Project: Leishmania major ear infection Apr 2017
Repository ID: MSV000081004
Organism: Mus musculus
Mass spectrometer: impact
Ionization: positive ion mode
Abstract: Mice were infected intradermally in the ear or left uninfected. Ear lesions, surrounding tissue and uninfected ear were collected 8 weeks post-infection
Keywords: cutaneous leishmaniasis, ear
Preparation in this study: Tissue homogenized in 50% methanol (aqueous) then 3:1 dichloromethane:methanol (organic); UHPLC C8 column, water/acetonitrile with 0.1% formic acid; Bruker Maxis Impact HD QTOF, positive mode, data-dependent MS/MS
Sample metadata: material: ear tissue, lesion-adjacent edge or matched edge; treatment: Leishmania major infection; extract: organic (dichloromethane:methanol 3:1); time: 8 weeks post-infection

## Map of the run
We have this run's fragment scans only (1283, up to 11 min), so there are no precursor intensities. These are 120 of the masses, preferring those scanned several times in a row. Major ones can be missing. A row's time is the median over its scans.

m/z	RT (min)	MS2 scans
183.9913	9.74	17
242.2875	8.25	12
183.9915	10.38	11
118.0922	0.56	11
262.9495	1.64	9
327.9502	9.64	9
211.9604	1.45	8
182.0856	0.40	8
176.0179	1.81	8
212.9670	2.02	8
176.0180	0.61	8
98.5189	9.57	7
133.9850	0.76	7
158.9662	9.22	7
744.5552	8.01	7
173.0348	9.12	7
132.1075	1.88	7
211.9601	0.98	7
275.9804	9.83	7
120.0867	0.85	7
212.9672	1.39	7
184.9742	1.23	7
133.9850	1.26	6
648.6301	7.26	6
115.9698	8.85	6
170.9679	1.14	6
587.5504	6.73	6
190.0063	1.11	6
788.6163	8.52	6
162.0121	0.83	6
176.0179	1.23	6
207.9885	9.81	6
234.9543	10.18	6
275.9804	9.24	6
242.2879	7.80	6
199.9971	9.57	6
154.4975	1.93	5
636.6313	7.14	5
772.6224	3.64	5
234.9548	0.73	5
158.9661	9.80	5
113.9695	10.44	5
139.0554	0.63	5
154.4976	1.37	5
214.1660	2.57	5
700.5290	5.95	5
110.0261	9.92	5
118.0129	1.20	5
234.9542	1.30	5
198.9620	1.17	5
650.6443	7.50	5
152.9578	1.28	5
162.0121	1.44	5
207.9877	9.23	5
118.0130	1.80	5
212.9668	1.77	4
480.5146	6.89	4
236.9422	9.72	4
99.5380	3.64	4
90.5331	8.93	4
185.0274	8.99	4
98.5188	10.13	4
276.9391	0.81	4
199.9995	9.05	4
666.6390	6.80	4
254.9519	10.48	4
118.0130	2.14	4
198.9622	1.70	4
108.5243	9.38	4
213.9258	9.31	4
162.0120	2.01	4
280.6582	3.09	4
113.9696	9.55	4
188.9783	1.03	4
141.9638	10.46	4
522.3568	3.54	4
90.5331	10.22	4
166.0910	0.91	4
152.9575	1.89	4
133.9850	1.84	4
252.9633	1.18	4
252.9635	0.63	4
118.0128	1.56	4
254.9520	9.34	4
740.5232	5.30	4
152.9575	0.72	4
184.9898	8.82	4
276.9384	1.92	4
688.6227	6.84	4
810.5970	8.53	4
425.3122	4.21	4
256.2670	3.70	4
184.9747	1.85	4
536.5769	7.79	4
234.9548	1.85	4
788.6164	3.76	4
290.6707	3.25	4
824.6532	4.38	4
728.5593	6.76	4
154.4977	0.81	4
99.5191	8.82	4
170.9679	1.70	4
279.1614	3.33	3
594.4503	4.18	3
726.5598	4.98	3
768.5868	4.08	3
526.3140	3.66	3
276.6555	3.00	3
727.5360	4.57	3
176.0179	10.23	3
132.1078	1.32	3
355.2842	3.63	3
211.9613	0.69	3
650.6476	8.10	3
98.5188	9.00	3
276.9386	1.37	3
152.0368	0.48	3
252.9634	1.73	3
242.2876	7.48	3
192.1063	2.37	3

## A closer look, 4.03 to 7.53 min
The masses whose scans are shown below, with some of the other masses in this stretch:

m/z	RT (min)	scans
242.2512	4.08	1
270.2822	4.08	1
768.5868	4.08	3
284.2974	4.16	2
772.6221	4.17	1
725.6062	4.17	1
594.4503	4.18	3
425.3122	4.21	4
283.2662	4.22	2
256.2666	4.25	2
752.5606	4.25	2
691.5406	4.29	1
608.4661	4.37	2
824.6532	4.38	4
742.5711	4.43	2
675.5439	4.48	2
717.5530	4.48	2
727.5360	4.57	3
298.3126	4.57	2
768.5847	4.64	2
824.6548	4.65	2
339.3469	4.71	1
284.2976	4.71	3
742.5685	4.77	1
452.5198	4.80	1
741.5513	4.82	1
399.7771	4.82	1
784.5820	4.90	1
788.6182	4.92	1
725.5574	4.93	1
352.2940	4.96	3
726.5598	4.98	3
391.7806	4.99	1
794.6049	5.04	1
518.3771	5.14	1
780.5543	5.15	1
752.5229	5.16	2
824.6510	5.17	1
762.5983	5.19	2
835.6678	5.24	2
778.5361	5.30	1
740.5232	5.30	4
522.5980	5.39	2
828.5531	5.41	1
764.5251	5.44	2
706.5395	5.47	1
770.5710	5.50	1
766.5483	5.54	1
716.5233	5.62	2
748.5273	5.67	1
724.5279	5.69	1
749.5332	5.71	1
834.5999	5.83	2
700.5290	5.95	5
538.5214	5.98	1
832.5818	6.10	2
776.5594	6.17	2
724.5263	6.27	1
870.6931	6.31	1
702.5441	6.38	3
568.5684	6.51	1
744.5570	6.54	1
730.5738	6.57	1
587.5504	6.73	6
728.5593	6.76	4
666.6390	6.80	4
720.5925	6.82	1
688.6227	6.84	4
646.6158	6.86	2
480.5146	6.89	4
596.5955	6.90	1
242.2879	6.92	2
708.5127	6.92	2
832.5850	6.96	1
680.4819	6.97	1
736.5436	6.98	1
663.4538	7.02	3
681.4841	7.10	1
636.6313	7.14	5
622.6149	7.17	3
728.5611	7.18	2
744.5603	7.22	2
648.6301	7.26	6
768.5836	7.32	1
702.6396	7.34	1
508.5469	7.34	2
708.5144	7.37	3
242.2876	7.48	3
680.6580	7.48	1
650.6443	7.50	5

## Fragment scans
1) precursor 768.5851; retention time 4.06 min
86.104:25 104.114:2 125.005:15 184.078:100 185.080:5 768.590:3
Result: Composition C44H83NO7P+; not identified further.
Annotated peaks: 184.078 = C12H10NO+ | 768.590 = C44H83NO7P+ (precursor)

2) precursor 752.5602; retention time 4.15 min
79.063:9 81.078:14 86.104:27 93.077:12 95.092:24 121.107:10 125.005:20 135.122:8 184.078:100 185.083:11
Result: Best ion formula, uncertain: C43H79NO7P+.

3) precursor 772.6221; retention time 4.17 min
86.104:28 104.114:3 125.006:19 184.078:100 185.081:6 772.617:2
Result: [M+H]+ of PC O-36:2, C44H86NO7P.
Annotated peaks: 184.078 = C12H10NO+ | 772.617 = C44H87NO7P+ (precursor)

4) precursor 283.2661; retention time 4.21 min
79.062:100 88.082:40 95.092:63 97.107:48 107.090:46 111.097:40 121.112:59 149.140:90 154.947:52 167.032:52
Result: Unknown.

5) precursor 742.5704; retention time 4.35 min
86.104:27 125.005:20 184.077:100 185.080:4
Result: Composition C40H82NNaO7P+; not identified further. Class: Glycerophospholipids. This ion alone may not settle the call.
Annotated peaks: 184.077 = C12H10NO+

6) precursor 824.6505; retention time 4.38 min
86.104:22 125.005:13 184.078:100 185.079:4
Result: [M+H]+ of PC O-40:4, C48H90NO7P.
Annotated peaks: 184.078 = C12H10NO+

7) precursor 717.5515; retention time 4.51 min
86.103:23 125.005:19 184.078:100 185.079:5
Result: Best ion formula, uncertain: C39H78N2O7P+.
Annotated peaks: 184.078 = C12H10NO+

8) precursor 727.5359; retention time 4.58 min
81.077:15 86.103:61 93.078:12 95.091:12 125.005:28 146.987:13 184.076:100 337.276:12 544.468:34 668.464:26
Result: Best ion formula, uncertain: C38H77N2NaO7P+.
Annotated peaks: 184.076 = C12H10NO+ | 668.464 = C35H68NNaO7P+ loss of C3H9N

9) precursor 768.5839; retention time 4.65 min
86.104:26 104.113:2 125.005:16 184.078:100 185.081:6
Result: Composition C44H83NO7P+; not identified further.
Annotated peaks: 184.078 = C12H10NO+

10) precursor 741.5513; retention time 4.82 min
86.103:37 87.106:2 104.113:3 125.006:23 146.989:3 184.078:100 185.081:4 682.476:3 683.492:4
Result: Best ion formula, uncertain: C39H79N2NaO7P+.
Annotated peaks: 184.078 = C12H10NO+

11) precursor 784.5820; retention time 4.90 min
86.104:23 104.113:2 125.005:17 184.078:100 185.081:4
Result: Ion C44H83NO8P+, likely [M+H]+ of C44H82NO8P; structure open.
Annotated peaks: 184.078 = C12H10NO+

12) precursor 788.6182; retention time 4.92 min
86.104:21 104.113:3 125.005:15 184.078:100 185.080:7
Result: Ion C44H87NO8P+, likely [M+H]+ of C44H86NO8P; structure open.
Annotated peaks: 184.078 = C12H10NO+

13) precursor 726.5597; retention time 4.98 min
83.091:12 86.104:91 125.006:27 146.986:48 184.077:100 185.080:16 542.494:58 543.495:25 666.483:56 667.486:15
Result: A weak lead: SM 36:4;O2, C41H77N2O6P, [M+H]+. The selected precursor is its M+1 isotope peak.

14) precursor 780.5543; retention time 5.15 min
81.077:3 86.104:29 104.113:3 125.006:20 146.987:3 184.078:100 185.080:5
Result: Best ion formula, uncertain: C42H80NNaO8P+. Class: Glycerophospholipids. This ion alone may not settle the call.
Annotated peaks: 184.078 = C12H10NO+

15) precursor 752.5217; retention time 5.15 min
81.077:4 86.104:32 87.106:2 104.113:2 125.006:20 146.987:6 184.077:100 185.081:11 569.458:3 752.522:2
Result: Likely the lipid PC 34:5 (C42H74NO8P, [M+H]+). A better scan would help confirm this.
Annotated peaks: 184.077 = C12H10NO+ | 752.522 = C42H75NO8P+ (precursor)

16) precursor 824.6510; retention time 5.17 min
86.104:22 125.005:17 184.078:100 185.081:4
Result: [M+H]+ of PC O-40:4, C48H90NO7P.
Annotated peaks: 184.078 = C12H10NO+

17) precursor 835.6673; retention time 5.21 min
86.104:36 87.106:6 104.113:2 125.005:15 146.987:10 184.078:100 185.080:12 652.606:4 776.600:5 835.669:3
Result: Ion C49H92N2O6P+, likely [M+H]+ of C49H91N2O6P; structure open.
Annotated peaks: 184.078 = C12H10NO+ | 652.606 = C44H78NO2+ | 776.600 = C46H83NO6P+ loss of C3H9N | 835.669 = C49H92N2O6P+ (precursor)

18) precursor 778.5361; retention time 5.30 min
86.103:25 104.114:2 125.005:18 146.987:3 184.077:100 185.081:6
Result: Ion C44H77NO8P+, likely [M+H]+ of C44H76NO8P; structure open.
Annotated peaks: 184.077 = C12H10NO+

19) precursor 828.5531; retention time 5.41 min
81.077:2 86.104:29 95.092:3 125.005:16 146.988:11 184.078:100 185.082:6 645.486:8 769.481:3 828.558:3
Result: Likely the lipid PC 40:9 (C48H78NO8P, [M+H]+).
Annotated peaks: 184.078 = C12H10NO+ | 828.558 = C48H79NO8P+ (precursor)

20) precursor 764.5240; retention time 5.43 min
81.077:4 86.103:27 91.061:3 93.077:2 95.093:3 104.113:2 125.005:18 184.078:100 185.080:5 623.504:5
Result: Ion C43H75NO8P+, likely [M+H]+ of C43H74NO8P; structure open. Class: Glycerophospholipids. A better scan would help confirm this.
Annotated peaks: 184.078 = C12H10NO+

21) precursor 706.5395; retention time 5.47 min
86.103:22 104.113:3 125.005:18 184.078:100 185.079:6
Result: Ion C38H77NO8P+, likely [M+H]+ of C38H76NO8P; structure open.
Annotated peaks: 184.078 = C12H10NO+

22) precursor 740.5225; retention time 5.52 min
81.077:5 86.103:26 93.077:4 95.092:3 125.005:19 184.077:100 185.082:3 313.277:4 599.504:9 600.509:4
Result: Composition C41H75NO8P+; not identified further.
Annotated peaks: 184.077 = C12H10NO+ | 599.504 = C39H67O4+

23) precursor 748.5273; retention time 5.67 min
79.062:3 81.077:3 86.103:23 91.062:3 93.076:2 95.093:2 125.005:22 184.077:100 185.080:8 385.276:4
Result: Best ion formula, uncertain: C43H75NO7P+. A better scan would help confirm this.
Annotated peaks: 184.077 = C12H10NO+

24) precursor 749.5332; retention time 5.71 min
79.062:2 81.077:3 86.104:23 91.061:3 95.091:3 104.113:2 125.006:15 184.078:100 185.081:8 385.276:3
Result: Best ion formula, uncertain: C43H75NO7P+. The selected precursor is its M+1 isotope peak.

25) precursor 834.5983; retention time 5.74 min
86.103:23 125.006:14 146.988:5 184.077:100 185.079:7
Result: Ion C48H85NO8P+, likely [M+H]+ of C48H84NO8P; structure open. A better scan would help confirm this.
Annotated peaks: 184.077 = C12H10NO+

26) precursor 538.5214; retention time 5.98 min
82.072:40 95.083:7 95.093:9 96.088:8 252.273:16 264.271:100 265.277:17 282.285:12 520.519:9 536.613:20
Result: Likely the lipid Cer 34:1;O2 (C34H67NO3, [M+H]+).
Annotated peaks: 264.271 = C18H34N+

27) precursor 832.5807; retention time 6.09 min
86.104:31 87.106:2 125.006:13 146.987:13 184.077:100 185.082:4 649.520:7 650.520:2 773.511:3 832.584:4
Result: Ion C48H83NO8P+, likely [M+H]+ of C48H82NO8P; structure open. Class: Glycerophospholipids.
Annotated peaks: 184.077 = C12H10NO+

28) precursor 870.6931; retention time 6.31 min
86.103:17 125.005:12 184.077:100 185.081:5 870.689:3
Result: Ion C50H97NO8P+, likely [M+H]+ of C50H96NO8P; structure open.
Annotated peaks: 184.077 = C12H10NO+ | 870.689 = C50H97NO8P+ (precursor)

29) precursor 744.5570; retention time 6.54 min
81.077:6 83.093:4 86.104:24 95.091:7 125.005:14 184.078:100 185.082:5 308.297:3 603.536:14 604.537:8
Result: Best ion formula, uncertain: C41H79NO8P+. Class: Glycerophospholipids.
Annotated peaks: 184.078 = C12H10NO+ | 603.536 = C39H71O4+

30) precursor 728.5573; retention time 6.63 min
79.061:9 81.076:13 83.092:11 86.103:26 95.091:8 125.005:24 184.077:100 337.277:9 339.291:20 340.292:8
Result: Ion C41H79NO7P+, likely [M+H]+ of C41H78NO7P; structure open.
Annotated peaks: 184.077 = C12H10NO+ | 337.277 = C21H37O3+ | 339.291 = C21H39O3+

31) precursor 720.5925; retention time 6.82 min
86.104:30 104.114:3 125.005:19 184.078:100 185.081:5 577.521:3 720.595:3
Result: A weak lead: PC O-32:0, C40H82NO7P, [M+H]+. A better scan would help confirm this.
Annotated peaks: 184.078 = C12H10NO+ | 720.595 = C40H83NO7P+ (precursor)

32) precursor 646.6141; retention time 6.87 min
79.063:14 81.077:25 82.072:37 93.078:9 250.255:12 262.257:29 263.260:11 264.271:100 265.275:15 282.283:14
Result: Lipid: Cer 18:1;O2/24:2 (C42H79NO3, [M+H]+).
Annotated peaks: 250.255 = C17H32N+ | 264.271 = C18H34N+ | 282.283 = C18H36NO+

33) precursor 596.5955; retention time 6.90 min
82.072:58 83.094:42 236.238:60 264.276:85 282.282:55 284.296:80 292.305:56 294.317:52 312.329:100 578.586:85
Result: A weak lead: Cer 38:0;O2, C38H77NO3, [M+H]+.
Annotated peaks: 236.238 = C16H30N+ | 282.282 = C18H36NO+ | 284.296 = C18H38NO+ | 294.317 = C20H40N+ | 312.329 = C20H42NO+ | 578.586 = C38H76NO2+ loss of H2O

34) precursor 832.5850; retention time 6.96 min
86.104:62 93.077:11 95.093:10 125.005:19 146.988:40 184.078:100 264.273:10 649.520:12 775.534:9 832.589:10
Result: Composition C48H83NO8P+; not identified further. Some main peaks are unassigned, so the spectrum may be mixed.

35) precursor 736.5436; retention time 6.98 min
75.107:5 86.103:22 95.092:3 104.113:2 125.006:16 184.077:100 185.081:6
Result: A weak lead: PS O-33:0, C39H78NO9P, [M+H]+. A better scan would help confirm this.
Annotated peaks: 184.077 = C12H10NO+

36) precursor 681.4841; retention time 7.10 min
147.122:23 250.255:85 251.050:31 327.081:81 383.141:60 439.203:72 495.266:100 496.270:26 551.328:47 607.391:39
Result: Best ion formula, uncertain: C42H67NO4P+. The selected precursor is its M+1 isotope peak.

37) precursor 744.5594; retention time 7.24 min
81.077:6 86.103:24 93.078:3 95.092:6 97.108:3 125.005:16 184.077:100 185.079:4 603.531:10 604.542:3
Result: Best ion formula, uncertain: C41H79NO8P+. A better scan would help confirm this.
Annotated peaks: 184.077 = C12H10NO+

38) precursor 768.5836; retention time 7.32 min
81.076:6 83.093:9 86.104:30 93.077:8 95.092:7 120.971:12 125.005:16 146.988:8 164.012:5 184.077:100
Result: Likely the lipid PC O-36:4 (C44H82NO7P, [M+H]+).
Annotated peaks: 120.971 = C2H2O4P+ | 184.077 = C12H10NO+

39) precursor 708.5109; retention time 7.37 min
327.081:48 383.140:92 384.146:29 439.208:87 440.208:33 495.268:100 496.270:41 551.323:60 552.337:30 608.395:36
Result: Unknown.

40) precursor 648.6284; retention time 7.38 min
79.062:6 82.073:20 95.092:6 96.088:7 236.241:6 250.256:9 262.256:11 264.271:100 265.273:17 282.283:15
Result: The fragments point to ceramide: Cer 18:1;O2/24:1, C42H81NO3, [M+H]+.
Annotated peaks: 250.256 = C17H32N+ | 262.256 = C18H32N+ | 264.271 = C18H34N+ | 282.283 = C18H36NO+

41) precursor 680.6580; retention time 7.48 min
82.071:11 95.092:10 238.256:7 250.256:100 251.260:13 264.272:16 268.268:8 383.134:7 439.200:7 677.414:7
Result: Ion C43H86NO4+, likely [M+H]+ of C43H85NO4; structure open.
Annotated peaks: 238.256 = C16H32N+ | 250.256 = C17H32N+ | 264.272 = C18H34N+

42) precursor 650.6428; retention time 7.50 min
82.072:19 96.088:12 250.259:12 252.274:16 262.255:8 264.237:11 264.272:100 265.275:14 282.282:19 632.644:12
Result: The fragments point to ceramide: Cer 18:1;O2/24:0, C42H83NO3, [M+H]+. Double-bond positions are not determined.
Annotated peaks: 262.255 = C18H32N+ | 264.272 = C18H34N+ | 282.282 = C18H36NO+

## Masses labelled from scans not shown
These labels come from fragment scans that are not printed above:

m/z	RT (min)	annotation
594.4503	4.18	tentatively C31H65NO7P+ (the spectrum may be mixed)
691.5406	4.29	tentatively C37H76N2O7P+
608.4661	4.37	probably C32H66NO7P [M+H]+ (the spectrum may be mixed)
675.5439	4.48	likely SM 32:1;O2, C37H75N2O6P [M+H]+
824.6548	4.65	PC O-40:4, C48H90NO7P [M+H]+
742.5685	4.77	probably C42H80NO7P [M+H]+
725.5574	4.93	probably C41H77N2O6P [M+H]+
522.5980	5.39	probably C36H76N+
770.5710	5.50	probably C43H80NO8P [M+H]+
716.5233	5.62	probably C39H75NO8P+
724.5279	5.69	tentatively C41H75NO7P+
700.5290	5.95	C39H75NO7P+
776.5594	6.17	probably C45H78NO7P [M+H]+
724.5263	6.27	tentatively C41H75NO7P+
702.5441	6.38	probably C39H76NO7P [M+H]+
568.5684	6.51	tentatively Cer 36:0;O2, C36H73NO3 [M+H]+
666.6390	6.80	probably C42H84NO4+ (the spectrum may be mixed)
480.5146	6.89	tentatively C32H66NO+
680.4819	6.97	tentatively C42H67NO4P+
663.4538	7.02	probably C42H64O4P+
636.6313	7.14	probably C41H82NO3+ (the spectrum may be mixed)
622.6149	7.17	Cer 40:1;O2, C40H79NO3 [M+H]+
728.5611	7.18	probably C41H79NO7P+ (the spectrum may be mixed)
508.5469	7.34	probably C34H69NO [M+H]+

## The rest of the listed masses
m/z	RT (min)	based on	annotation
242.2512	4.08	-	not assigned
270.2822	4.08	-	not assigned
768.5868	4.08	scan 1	C44H83NO7P+
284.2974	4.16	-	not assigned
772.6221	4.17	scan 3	PC O-36:2, C44H86NO7P [M+H]+
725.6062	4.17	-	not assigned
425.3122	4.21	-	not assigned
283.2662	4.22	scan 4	not assigned
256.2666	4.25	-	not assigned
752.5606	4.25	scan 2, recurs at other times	tentatively C43H79NO7P+ (perhaps background, or a peak's tail)
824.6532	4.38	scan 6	PC O-40:4, C48H90NO7P [M+H]+
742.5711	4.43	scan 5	probably C40H82NNaO7P+
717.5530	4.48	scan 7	tentatively C39H78N2O7P+
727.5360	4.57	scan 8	tentatively C38H77N2NaO7P+
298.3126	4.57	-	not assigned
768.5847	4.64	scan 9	C44H83NO7P+
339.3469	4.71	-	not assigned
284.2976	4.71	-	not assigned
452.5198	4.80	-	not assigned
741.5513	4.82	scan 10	tentatively C39H79N2NaO7P+
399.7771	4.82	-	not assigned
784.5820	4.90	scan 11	probably C44H82NO8P [M+H]+
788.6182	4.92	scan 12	probably C44H86NO8P [M+H]+
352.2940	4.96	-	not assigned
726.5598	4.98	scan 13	perhaps an isotope peak of C41H78N2O6P+
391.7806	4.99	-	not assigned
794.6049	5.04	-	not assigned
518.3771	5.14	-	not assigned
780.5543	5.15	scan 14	tentatively C42H80NNaO8P+
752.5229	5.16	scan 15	likely PC 34:5, C42H74NO8P [M+H]+
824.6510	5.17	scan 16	PC O-40:4, C48H90NO7P [M+H]+
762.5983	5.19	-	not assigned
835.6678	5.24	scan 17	probably C49H91N2O6P [M+H]+
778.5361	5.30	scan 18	probably C44H76NO8P [M+H]+
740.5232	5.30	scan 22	C41H75NO8P+
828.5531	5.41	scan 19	likely PC 40:9, C48H78NO8P [M+H]+
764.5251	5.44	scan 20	probably C43H74NO8P [M+H]+
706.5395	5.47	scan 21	probably C38H76NO8P [M+H]+
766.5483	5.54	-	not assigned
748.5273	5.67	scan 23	tentatively C43H75NO7P+
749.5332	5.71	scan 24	perhaps an isotope peak of C43H75NO7P+
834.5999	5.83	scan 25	probably C48H84NO8P [M+H]+
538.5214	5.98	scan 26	likely Cer 34:1;O2, C34H67NO3 [M+H]+
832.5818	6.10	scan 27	probably C48H82NO8P [M+H]+
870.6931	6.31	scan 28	probably C50H96NO8P [M+H]+
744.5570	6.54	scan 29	tentatively C41H79NO8P+
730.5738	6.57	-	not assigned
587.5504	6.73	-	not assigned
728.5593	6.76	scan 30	probably C41H78NO7P [M+H]+
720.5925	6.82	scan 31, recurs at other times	tentatively PC O-32:0, C40H82NO7P [M+H]+ (perhaps background, or a peak's tail)
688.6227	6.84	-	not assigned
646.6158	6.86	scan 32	Cer 18:1;O2/24:2, C42H79NO3 [M+H]+
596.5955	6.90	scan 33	tentatively Cer 38:0;O2, C38H77NO3 [M+H]+
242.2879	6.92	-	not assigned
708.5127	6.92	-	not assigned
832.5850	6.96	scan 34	probably C48H83NO8P+ (the spectrum may be mixed)
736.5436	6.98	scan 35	tentatively PS O-33:0, C39H78NO9P [M+H]+
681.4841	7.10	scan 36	perhaps an isotope peak of C42H67NO4P+
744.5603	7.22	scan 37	tentatively C41H79NO8P+
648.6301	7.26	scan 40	Cer 18:1;O2/24:1, C42H81NO3 [M+H]+
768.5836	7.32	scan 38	likely PC O-36:4, C44H82NO7P [M+H]+
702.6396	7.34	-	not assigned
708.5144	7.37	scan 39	not assigned
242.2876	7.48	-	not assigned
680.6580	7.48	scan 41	probably C43H85NO4 [M+H]+
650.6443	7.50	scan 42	Cer 18:1;O2/24:0, C42H83NO3 [M+H]+